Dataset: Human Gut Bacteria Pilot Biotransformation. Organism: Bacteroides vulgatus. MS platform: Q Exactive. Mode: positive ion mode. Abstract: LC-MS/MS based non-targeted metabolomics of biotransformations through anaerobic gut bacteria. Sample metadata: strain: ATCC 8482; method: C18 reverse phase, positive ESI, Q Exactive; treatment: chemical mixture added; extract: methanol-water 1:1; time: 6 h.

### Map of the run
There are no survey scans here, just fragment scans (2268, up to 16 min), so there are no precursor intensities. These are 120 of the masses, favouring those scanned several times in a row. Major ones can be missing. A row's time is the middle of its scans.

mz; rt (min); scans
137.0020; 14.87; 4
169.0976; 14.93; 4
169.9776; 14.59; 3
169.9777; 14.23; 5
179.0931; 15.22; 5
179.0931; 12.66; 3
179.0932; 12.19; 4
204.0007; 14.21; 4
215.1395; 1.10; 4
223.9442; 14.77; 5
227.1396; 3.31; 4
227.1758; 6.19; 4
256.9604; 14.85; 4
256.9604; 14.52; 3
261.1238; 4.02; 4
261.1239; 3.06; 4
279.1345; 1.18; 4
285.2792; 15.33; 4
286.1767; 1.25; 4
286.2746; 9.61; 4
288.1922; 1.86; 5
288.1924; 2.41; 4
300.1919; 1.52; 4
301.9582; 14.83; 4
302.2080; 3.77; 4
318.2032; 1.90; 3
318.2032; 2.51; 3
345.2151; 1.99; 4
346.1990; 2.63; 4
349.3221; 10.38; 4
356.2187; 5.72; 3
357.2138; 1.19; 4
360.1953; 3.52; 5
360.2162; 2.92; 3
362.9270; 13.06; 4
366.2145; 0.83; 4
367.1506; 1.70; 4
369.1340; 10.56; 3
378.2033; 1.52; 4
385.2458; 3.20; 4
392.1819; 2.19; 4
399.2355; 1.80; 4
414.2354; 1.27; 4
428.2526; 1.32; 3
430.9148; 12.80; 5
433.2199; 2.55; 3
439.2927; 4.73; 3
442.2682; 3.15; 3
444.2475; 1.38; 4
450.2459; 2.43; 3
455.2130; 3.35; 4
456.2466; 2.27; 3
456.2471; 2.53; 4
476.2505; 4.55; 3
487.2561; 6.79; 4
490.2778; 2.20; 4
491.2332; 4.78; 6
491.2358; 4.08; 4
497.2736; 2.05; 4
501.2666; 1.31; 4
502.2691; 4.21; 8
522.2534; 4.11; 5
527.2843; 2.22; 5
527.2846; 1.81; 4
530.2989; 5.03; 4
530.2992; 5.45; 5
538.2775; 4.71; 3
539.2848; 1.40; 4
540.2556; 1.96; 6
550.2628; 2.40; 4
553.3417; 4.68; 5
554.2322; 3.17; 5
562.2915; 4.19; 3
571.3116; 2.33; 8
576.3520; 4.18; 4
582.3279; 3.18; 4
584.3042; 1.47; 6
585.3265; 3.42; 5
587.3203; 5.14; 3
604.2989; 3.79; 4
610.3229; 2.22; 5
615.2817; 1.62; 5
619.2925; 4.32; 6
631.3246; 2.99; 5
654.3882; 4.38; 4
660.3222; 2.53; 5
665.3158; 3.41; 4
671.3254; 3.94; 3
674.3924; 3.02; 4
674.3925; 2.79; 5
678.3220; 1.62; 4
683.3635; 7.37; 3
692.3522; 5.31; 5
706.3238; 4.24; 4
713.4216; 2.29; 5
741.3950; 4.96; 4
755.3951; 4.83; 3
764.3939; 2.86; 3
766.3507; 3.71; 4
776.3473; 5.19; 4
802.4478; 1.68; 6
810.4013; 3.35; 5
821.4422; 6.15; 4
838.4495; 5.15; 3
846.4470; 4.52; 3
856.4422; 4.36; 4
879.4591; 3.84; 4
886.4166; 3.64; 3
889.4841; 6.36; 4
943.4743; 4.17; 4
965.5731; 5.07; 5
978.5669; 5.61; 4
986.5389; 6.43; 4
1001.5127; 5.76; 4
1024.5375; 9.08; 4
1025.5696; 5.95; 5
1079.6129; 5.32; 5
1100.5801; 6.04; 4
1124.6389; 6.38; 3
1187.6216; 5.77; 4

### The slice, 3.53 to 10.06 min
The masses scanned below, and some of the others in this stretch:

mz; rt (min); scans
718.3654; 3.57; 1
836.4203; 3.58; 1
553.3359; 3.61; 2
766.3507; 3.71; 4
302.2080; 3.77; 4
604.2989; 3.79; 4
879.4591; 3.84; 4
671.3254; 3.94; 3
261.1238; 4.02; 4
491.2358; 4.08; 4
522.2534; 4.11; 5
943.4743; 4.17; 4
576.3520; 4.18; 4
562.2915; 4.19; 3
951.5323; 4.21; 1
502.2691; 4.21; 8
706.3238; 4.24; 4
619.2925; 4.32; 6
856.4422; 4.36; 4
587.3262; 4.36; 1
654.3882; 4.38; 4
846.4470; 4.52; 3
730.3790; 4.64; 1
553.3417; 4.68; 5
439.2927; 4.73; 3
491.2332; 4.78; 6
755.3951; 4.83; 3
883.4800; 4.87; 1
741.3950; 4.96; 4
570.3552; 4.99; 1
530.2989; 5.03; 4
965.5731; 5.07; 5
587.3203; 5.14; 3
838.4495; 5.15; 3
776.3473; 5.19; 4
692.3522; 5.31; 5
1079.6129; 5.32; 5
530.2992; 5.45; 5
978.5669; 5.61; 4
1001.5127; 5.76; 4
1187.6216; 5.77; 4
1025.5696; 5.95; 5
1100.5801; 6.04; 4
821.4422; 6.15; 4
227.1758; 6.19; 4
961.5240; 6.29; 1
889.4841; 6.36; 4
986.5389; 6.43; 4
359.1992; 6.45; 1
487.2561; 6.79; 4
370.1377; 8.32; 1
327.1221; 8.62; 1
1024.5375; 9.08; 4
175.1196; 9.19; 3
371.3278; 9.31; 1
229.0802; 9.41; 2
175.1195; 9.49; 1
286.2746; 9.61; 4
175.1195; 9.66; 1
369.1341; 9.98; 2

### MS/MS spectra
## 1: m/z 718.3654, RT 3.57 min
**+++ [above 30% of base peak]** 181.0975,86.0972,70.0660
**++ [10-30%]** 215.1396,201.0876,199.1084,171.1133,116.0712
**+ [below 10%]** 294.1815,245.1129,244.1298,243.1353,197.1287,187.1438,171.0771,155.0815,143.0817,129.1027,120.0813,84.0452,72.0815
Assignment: Tentative composition C30H52N7O13+.
Annotated peaks: m/z 294.1815 C15H24N3O3+ | m/z 244.1298 C10H18N3O4+ | m/z 215.1396 C10H19N2O3+ | m/z 201.0876 C8H13N2O4+ | m/z 199.1084 C9H15N2O3+ | m/z 197.1287 C10H17N2O2+ | m/z 187.1438 C9H19N2O2+ | m/z 181.0975 C9H13N2O2+ | m/z 171.1133 C8H15N2O2+ | m/z 171.0771 C7H11N2O3+ | m/z 155.0815 C7H11N2O2+ | m/z 143.0817 C6H11N2O2+ | m/z 129.1027 C6H13N2O+ | m/z 120.0813 C8H10N+ | m/z 116.0712 C5H10NO2+ | m/z 86.0972 C5H12N+ | m/z 84.0452 C4H6NO+ | m/z 72.0815 C4H10N+ | m/z 70.0660 C4H8N+

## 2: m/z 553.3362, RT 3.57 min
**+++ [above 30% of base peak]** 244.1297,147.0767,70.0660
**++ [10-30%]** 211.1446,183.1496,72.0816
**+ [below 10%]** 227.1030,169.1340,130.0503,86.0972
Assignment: [M+H]+ of C26H44N6O7; a weak lead is CC(C)CC(N)C(=O)N1CCCC1C(=O)NC(C(=O)N1CCCC1C(=O)NC(CCC(N)=O)C(=O)O)C(C)C or something close to it.
Annotated peaks: m/z 244.1297 C10H18N3O4+ | m/z 227.1030 C10H15N2O4+ | m/z 211.1446 C11H19N2O2+ | m/z 183.1496 C10H19N2O+ | m/z 169.1340 C9H17N2O+ | m/z 147.0767 C5H11N2O3+ | m/z 130.0503 C5H8NO3+ | m/z 86.0972 C5H12N+ | m/z 72.0816 C4H10N+ | m/z 70.0660 C4H8N+

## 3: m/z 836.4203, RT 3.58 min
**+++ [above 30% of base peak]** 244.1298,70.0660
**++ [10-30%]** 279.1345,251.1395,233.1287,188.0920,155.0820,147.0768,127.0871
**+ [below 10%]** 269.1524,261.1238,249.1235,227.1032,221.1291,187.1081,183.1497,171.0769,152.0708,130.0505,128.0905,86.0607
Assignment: Low-mass fragments fit 155.0820 C7H11N2O2+, 147.0768 C5H11N2O3+, 130.0505 C5H8NO3+, 127.0871 C6H11N2O+, 70.0660 C4H8N+.

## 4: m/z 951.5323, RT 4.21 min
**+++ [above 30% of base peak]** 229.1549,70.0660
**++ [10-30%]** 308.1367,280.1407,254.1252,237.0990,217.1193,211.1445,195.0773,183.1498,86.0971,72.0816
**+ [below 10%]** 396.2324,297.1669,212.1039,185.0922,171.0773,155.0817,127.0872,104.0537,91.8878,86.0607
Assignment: Low-mass fragments fit 171.0773 C7H11N2O3+, 127.0872 C6H11N2O+, 86.0971 C5H12N+, 86.0607 C4H8NO+, 72.0816 C4H10N+, 70.0660 C4H8N+.

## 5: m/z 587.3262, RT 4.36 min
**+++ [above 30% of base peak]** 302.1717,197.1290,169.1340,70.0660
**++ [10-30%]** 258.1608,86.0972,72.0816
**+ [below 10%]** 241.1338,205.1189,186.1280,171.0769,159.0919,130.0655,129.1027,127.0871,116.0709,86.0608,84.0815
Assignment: Ranked ion formulas (unconfirmed): C22H47N6O12+ 0.13. Low-mass fragments fit 171.0769 C7H11N2O3+, 169.1340 C9H17N2O+, 127.0871 C6H11N2O+, 86.0972 C5H12N+, 86.0608 C4H8NO+, 72.0816 C4H10N+, 70.0660 C4H8N+.

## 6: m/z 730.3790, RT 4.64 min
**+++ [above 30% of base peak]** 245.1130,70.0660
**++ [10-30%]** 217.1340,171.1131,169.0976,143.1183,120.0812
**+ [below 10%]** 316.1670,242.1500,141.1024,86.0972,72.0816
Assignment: Likely formula C35H51N7O10 ([M+H]+, ion C35H52N7O10+). Class: Carboxylic acids and derivatives. This scan alone may not settle the call.
Annotated peaks: m/z 316.1670 C17H22N3O3+ | m/z 242.1500 C11H20N3O3+ | m/z 217.1340 C13H17N2O+ | m/z 171.1131 C8H15N2O2+ | m/z 169.0976 C8H13N2O2+ | m/z 143.1183 C7H15N2O+ | m/z 141.1024 C7H13N2O+ | m/z 120.0812 C8H10N+ | m/z 86.0972 C5H12N+ | m/z 72.0816 C4H10N+ | m/z 70.0660 C4H8N+
Ranked candidates for C35H51N7O10 [M+H]+: 0.12 CC(C)CC(NC(=O)CN)C(=O)NC(C)C(=O)N1CCCC1C(=O)NC(Cc1ccccc1)C(=O)N1CCCC1C(=O)NC(CCC(=O)O)C(=O)O (in silico) | 0.88 not listed

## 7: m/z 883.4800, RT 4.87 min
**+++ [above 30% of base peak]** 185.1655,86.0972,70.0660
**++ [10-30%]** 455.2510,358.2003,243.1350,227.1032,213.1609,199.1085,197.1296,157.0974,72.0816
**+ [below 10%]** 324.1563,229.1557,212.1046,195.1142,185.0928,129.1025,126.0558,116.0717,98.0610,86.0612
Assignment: Low-mass fragments fit 157.0974 C7H13N2O2+, 129.1025 C6H13N2O+, 126.0558 C6H8NO2+, 116.0717 C5H10NO2+, 98.0610 C5H8NO+, 86.0972 C5H12N+, 72.0816 C4H10N+, 70.0660 C4H8N+.

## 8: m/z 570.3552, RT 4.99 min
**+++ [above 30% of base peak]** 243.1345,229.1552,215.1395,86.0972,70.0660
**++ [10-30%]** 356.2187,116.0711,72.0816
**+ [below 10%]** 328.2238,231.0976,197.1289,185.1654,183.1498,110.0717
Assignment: Ranked ion formulas (unconfirmed): C32H48N3O6+ 0.37. Low-mass fragments fit 116.0711 C5H10NO2+, 110.0717 C5H8N3+, 86.0972 C5H12N+, 72.0816 C4H10N+, 70.0660 C4H8N+.

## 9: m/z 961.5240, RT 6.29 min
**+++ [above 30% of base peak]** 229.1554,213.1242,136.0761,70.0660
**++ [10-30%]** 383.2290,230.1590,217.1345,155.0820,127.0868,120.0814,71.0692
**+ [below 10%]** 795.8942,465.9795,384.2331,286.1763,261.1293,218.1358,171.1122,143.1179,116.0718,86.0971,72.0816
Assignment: Likely formula C49H69N9O11 ([M+H]+, ion C49H70N9O11+). What was isolated is the M+1 isotope of that ion.

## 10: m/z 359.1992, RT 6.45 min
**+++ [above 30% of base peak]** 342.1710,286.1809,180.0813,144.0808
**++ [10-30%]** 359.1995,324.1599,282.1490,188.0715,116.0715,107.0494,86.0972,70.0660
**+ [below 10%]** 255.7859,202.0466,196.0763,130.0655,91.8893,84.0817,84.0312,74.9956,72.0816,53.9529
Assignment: Likely formula C20H26N2O4 ([M+H]+, ion C20H27N2O4+).
Annotated peaks: m/z 359.1995 C20H27N2O4+ (precursor) | m/z 342.1710 C20H24NO4+ | m/z 324.1599 C20H22NO3+ | m/z 286.1809 C18H24NO2+ | m/z 282.1490 C18H20NO2+ | m/z 196.0763 C13H10NO+ | m/z 188.0715 C11H10NO2+ | m/z 180.0813 C13H10N+ | m/z 144.0808 C10H10N+ | m/z 130.0655 C9H8N+ | m/z 116.0715 C5H10NO2+ | m/z 107.0494 C7H7O+ | m/z 86.0972 C5H12N+ | m/z 84.0817 C5H10N+ | m/z 72.0816 C4H10N+ | m/z 70.0660 C4H8N+
Ranked candidates for C20H26N2O4 [M+H]+: 0.15 O=C(O)CCCCCCCC1NC(C(=O)O)Cc2c1[nH]c1ccccc21 (in silico) | 0.85 not listed

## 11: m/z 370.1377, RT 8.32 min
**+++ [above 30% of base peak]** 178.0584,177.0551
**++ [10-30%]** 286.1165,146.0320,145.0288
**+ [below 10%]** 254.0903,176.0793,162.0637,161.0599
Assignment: Likely curcumin, COc1cc(C=CC(=O)CC(=O)C=Cc2ccc(O)c(OC)c2)ccc1O (C21H20O6, [M+H]+). Class: Diarylheptanoids. What was isolated is the M+1 isotope of that ion.

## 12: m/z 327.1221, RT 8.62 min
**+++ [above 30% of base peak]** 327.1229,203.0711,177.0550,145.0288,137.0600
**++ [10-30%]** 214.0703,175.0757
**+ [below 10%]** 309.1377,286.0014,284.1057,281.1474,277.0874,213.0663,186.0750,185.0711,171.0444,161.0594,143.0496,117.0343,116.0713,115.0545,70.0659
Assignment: [M+H]+ of C19H18O5; best candidate, uncertain: 1,5-Bis(4-hydroxy-3-methoxyphenyl)-1,4-pentadien-3-one, COc1cc(C=CC(=O)C=Cc2ccc(O)c(OC)c2)ccc1O. Class: Cinnamic acids and derivatives.
Annotated peaks: m/z 327.1229 C19H19O5+ (precursor) | m/z 277.0874 C18H13O3+ | m/z 203.0711 C12H11O3+ | m/z 177.0550 C10H9O3+ | m/z 175.0757 C11H11O2+ | m/z 171.0444 C11H7O2+ | m/z 161.0594 C10H9O2+ | m/z 145.0288 C9H5O2+ | m/z 143.0496 C10H7O+ | m/z 137.0600 C8H9O2+ | m/z 117.0343 C8H5O+ | m/z 115.0545 C9H7+
Ranked candidates for C19H18O5 [M+H]+: 0.59 1,5-Bis(4-hydroxy-3-methoxyphenyl)-1,4-pentadien-3-one, COc1cc(C=CC(=O)C=Cc2ccc(O)c(OC)c2)ccc1O | 0.09 1,5-bis(2-hydroxy-5-methoxyphenyl)penta-1,4-dien-3-one, COc1ccc(O)c(C=CC(=O)C=Cc2cc(OC)ccc2O)c1 | 0.32 not listed

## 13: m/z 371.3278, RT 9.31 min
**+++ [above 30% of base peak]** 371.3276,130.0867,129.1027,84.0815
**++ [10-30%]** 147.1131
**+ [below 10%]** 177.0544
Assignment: [M+H]+ of C21H42N2O3; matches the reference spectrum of C(N)CCCC(NC(=O)CCCCCCCCCCCCCC)C(=O)O. The spectrum does not place double bonds or branches.
Annotated peaks: m/z 371.3276 C21H43N2O3+ (precursor) | m/z 147.1131 C6H15N2O2+ | m/z 130.0867 C6H12NO2+ | m/z 129.1027 C6H13N2O+ | m/z 84.0815 C5H10N+

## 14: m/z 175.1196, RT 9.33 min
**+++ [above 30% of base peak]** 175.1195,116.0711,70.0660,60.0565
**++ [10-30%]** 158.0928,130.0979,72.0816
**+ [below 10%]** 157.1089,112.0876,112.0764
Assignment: Putatively Arginine (C6H14N4O2, [M+H]+): N=C(N)NCCCC(N)C(=O)O. Compound class: Organic acids and derivatives / Carboxylic acids and derivatives.
Annotated peaks: m/z 175.1195 C6H15N4O2+ (precursor) | m/z 158.0928 C6H12N3O2+ | m/z 157.1089 C6H13N4O+ | m/z 130.0979 C5H12N3O+ | m/z 116.0711 C5H10NO2+ from *CCCC(N)C(=O)O | m/z 112.0876 C5H10N3+ | m/z 72.0816 C4H10N+ | m/z 70.0660 C4H8N+

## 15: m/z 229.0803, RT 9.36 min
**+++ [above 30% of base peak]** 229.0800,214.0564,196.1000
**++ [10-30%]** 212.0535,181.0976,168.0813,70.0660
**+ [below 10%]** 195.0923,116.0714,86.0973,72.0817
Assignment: Likely formula C13H12N2S ([M+H]+, ion C13H13N2S+).
Annotated peaks: m/z 229.0800 C13H13N2S+ (precursor) | m/z 214.0564 C12H10N2S+• | m/z 212.0535 C13H10NS+ | m/z 196.1000 C13H12N2+• | m/z 195.0923 C13H11N2+ | m/z 168.0813 C12H10N+ | m/z 70.0660 C4H8N+
Ranked candidates for C13H12N2S [M+H]+: 0.13 10-methyl-3-phenothiazinamine, CN1c2ccccc2Sc2cc(N)ccc21 | 0.04 2-amino-5-methyl-4-(4-methylphenyl)thiophene-3-carbonitrile, Cc1ccc(-c2c(C)sc(N)c2C#N)cc1 | 0.03 10-methylphenothiazin-1-amine, CN1c2ccccc2Sc2cccc(N)c21 | 0.80 not listed

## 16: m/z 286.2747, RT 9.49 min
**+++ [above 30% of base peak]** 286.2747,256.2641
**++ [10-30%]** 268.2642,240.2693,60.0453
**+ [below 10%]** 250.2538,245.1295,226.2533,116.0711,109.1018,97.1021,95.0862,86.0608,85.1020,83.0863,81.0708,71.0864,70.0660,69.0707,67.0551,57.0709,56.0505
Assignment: Composition C17H36NO2+; not identified further.
Annotated peaks: m/z 286.2747 C17H36NO2+ (precursor) | m/z 268.2642 C17H34NO+ | m/z 256.2641 C16H34NO+ | m/z 250.2538 C17H32N+ | m/z 240.2693 C16H34N+ | m/z 226.2533 C15H32N+ | m/z 116.0711 C5H10NO2+ | m/z 109.1018 C8H13+ | m/z 97.1021 C7H13+ | m/z 95.0862 C7H11+ | m/z 86.0608 C4H8NO+ | m/z 85.1020 C6H13+ | m/z 83.0863 C6H11+ | m/z 81.0708 C6H9+ | m/z 71.0864 C5H11+ | m/z 70.0660 C4H8N+ | m/z 69.0707 C5H9+ | m/z 67.0551 C5H7+ | m/z 60.0453 C2H6NO+ | m/z 57.0709 C4H9+ | m/z 56.0505 C3H6N+

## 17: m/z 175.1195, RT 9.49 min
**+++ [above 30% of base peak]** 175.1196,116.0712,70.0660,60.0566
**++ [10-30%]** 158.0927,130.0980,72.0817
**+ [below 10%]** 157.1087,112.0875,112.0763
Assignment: Neutral formula C6H14N4O2 ([M+H]+); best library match Arginine, SMILES N(CCCC(N)C(=O)O)C(=N)N. Isomers are not excluded. (Carboxylic acids and derivatives).
Annotated peaks: m/z 175.1196 C6H15N4O2+ (precursor) | m/z 158.0927 C6H12N3O2+ | m/z 157.1087 C6H13N4O+ | m/z 130.0980 C5H12N3O+ | m/z 116.0712 C5H10NO2+ from *CCCC(N)C(=O)O | m/z 112.0875 C5H10N3+ | m/z 72.0817 C4H10N+ | m/z 70.0660 C4H8N+

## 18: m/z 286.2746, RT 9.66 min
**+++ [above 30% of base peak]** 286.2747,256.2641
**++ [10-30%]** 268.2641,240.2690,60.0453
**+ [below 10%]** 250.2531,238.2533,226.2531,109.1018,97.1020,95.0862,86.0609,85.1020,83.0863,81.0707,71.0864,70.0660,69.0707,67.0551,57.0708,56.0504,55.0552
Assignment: Composition C17H36NO2+; not identified further. Class: Organooxygen compounds.
Annotated peaks: m/z 286.2747 C17H36NO2+ (precursor) | m/z 268.2641 C17H34NO+ | m/z 256.2641 C16H34NO+ | m/z 250.2531 C17H32N+ | m/z 240.2690 C16H34N+ | m/z 238.2533 C16H32N+ | m/z 226.2531 C15H32N+ | m/z 109.1018 C8H13+ | m/z 97.1020 C7H13+ | m/z 95.0862 C7H11+ | m/z 86.0609 C4H8NO+ | m/z 85.1020 C6H13+ | m/z 83.0863 C6H11+ | m/z 81.0707 C6H9+ | m/z 71.0864 C5H11+ | m/z 70.0660 C4H8N+ | m/z 69.0707 C5H9+ | m/z 67.0551 C5H7+ | m/z 60.0453 C2H6NO+ | m/z 57.0708 C4H9+ | m/z 56.0504 C3H6N+ | m/z 55.0552 C4H7+

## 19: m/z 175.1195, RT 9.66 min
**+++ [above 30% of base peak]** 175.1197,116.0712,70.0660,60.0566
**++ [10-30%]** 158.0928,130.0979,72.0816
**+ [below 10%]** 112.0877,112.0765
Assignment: [M+H]+ of Arginine (C6H14N4O2); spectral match. N=C(N)NCCCC(N)C(=O)O.
Annotated peaks: m/z 175.1197 C6H15N4O2+ (precursor) | m/z 158.0928 C6H12N3O2+ | m/z 130.0979 C5H12N3O+ | m/z 116.0712 C5H10NO2+ from *CCCC(N)C(=O)O | m/z 112.0877 C5H10N3+ | m/z 72.0816 C4H10N+ | m/z 70.0660 C4H8N+

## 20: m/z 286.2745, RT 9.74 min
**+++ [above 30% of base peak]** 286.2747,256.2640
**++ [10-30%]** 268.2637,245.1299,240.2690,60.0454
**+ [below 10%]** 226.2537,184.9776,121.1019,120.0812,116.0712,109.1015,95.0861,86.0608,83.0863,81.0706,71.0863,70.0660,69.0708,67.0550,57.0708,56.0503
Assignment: Composition C17H36NO2+; not identified further.
Annotated peaks: m/z 286.2747 C17H36NO2+ (precursor) | m/z 268.2637 C17H34NO+ | m/z 256.2640 C16H34NO+ | m/z 240.2690 C16H34N+ | m/z 226.2537 C15H32N+ | m/z 121.1019 C9H13+ | m/z 116.0712 C5H10NO2+ | m/z 109.1015 C8H13+ | m/z 95.0861 C7H11+ | m/z 86.0608 C4H8NO+ | m/z 83.0863 C6H11+ | m/z 81.0706 C6H9+ | m/z 71.0863 C5H11+ | m/z 70.0660 C4H8N+ | m/z 69.0708 C5H9+ | m/z 67.0550 C5H7+ | m/z 60.0454 C2H6NO+ | m/z 57.0708 C4H9+ | m/z 56.0503 C3H6N+

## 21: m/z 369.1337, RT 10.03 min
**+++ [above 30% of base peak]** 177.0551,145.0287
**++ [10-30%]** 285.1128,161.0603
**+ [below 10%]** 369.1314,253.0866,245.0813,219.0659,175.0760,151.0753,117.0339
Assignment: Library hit: curcumin; C21H20O6; [M+H]+; COc1cc(C=CC(=O)CC(=O)C=Cc2ccc(O)c(OC)c2)ccc1O. Alternative with the same formula: COc1cc(C=CC(=O)C=C(O)C=Cc2ccc(O)c(OC)c2)ccc1O.
Annotated peaks: m/z 369.1314 C21H21O6+ (precursor) | m/z 285.1128 C17H17O4+ | m/z 253.0866 C16H13O3+ | m/z 245.0813 C14H13O4+ | m/z 219.0659 C12H11O4+ | m/z 177.0551 C10H9O3+ | m/z 175.0760 C11H11O2+ | m/z 161.0603 C10H9O2+ | m/z 151.0753 C9H11O2+ | m/z 145.0287 C9H5O2+ | m/z 117.0339 C8H5O+

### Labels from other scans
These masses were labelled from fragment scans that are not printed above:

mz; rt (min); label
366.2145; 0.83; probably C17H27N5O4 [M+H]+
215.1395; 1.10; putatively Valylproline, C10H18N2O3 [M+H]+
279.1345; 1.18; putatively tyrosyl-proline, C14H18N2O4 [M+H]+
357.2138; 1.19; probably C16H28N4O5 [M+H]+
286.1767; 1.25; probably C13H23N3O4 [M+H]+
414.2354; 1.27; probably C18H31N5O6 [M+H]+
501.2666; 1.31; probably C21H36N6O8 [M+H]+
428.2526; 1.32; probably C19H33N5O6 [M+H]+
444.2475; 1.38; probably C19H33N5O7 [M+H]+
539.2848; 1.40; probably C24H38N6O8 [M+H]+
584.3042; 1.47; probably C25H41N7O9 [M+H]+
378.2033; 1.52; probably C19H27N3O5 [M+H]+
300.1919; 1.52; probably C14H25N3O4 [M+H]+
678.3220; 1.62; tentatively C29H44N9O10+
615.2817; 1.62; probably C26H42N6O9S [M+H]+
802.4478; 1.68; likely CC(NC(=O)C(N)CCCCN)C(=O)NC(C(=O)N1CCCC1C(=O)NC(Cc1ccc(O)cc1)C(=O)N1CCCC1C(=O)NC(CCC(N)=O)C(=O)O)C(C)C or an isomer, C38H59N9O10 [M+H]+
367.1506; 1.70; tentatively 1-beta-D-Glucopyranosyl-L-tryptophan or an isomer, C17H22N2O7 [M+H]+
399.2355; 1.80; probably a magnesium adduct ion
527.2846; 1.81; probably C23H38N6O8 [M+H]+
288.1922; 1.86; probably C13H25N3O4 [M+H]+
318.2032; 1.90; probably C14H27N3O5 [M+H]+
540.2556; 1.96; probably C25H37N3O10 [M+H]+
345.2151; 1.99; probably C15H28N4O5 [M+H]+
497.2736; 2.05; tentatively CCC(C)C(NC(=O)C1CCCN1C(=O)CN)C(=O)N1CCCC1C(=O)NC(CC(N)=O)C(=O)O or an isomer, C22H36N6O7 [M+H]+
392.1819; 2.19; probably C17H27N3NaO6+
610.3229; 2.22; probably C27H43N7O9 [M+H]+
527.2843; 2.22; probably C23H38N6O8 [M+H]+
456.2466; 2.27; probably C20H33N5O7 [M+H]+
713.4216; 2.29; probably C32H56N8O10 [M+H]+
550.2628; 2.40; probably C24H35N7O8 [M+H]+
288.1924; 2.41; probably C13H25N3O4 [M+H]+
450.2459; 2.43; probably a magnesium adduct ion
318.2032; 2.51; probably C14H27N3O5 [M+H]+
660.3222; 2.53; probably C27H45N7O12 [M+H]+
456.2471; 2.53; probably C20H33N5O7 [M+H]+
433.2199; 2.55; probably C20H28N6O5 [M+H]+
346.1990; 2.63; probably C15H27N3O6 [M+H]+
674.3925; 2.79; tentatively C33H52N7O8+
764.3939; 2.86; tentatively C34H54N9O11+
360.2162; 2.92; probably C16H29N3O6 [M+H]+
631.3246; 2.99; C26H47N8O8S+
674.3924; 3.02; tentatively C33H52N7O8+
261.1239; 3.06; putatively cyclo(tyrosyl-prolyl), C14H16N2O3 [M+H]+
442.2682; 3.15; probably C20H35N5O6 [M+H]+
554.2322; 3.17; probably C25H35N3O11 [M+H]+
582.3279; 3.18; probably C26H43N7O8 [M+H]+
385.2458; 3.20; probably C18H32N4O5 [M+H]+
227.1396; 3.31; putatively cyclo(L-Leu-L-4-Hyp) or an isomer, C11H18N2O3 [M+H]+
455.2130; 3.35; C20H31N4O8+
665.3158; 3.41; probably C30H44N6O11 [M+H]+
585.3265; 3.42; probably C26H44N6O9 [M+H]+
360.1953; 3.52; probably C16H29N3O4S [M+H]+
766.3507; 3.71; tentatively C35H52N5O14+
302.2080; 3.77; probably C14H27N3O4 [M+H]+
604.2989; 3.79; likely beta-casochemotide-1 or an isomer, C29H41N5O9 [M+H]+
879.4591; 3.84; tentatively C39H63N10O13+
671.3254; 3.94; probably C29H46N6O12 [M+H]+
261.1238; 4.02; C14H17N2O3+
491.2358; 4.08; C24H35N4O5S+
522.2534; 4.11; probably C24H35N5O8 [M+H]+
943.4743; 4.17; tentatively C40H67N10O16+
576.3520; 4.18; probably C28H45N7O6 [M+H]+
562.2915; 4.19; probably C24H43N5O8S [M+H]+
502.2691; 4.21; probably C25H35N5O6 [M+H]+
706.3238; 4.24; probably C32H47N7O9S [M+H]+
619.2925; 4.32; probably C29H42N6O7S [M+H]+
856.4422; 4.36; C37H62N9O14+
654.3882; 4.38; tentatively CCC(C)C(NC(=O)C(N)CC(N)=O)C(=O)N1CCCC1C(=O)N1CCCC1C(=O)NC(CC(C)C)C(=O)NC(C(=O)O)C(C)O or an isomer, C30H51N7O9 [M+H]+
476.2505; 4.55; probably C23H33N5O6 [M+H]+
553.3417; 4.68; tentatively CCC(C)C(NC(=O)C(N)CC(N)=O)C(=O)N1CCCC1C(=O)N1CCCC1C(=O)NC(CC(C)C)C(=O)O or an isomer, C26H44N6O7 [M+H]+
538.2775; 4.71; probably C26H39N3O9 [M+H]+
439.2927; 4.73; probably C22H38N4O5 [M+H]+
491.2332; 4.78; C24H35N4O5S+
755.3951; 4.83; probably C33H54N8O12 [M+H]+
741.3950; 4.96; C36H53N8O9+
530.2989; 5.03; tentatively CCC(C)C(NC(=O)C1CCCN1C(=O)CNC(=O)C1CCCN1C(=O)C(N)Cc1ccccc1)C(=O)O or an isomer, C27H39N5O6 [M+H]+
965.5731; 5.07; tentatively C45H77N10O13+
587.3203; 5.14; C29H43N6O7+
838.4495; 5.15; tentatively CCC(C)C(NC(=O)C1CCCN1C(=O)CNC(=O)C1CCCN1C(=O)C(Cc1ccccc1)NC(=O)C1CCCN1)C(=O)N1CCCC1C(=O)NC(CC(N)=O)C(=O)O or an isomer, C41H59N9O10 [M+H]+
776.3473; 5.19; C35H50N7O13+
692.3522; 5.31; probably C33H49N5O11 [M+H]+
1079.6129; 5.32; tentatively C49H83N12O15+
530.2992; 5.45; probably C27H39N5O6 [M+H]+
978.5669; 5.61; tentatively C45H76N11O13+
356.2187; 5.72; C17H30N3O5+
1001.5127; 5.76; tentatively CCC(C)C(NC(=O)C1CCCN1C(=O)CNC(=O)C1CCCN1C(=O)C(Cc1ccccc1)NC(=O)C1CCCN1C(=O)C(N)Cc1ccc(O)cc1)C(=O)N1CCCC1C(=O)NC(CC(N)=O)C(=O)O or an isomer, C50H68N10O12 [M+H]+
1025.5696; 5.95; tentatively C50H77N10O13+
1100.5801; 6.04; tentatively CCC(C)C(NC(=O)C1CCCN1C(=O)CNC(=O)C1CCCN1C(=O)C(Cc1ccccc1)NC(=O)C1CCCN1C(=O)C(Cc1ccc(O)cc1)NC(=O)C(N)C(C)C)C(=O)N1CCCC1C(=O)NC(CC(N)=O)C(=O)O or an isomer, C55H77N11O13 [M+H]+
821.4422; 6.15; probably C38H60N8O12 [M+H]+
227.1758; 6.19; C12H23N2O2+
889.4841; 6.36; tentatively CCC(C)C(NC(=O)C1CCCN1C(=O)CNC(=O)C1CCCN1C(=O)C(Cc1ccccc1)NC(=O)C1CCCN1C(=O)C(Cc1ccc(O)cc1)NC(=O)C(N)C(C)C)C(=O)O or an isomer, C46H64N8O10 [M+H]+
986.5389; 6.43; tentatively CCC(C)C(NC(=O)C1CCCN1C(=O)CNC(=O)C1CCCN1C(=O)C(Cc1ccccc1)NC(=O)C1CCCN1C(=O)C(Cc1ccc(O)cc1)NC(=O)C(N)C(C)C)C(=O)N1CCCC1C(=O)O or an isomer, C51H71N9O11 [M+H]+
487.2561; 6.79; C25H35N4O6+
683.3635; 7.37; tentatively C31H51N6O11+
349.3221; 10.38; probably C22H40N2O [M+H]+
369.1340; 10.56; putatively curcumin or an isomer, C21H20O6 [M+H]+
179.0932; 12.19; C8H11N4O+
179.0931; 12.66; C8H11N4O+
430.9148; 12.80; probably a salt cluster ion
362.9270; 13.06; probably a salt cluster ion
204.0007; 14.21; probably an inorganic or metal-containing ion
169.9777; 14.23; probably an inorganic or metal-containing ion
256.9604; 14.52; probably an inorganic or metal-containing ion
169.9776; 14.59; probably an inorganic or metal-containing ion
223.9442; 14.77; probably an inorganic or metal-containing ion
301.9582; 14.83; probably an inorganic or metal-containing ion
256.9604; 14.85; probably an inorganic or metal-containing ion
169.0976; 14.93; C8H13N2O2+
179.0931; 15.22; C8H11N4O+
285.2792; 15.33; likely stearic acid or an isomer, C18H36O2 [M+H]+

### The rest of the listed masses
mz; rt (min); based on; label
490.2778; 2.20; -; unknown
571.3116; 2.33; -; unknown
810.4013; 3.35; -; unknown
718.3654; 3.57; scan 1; tentatively C30H52N7O13+
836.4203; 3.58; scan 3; unknown
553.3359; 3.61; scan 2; tentatively CC(C)CC(N)C(=O)N1CCCC1C(=O)NC(C(=O)N1CCCC1C(=O)NC(CCC(N)=O)C(=O)O)C(C)C or an isomer, C26H44N6O7 [M+H]+
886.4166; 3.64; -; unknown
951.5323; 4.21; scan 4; unknown
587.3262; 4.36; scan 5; unknown
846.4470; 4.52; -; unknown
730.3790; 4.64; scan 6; probably C35H51N7O10 [M+H]+
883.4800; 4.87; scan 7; unknown
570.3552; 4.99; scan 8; unknown
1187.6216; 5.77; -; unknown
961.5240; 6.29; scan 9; perhaps an isotope peak of C49H70N9O11+
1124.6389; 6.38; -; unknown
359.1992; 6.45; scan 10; probably C20H26N2O4 [M+H]+
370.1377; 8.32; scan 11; perhaps an isotope peak of C21H21O6+
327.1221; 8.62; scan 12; tentatively 1,5-Bis(4-hydroxy-3-methoxyphenyl)-1,4-pentadien-3-one, C19H18O5 [M+H]+
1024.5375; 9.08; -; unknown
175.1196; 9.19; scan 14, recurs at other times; putatively Arginine, C6H14N4O2 [M+H]+ (perhaps background, or a peak's tail)
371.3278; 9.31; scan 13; putatively CCCCCCCCCCCCCCC(=O)NC(CCCCN)C(=O)O or an isomer, C21H42N2O3 [M+H]+
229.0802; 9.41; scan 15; probably C13H12N2S [M+H]+
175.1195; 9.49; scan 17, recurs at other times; putatively Arginine, C6H14N4O2 [M+H]+ (perhaps background, or a peak's tail)
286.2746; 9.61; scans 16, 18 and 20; C17H36NO2+
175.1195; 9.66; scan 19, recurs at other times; putatively Arginine, C6H14N4O2 [M+H]+ (perhaps background, or a peak's tail)
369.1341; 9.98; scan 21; putatively curcumin or an isomer, C21H20O6 [M+H]+
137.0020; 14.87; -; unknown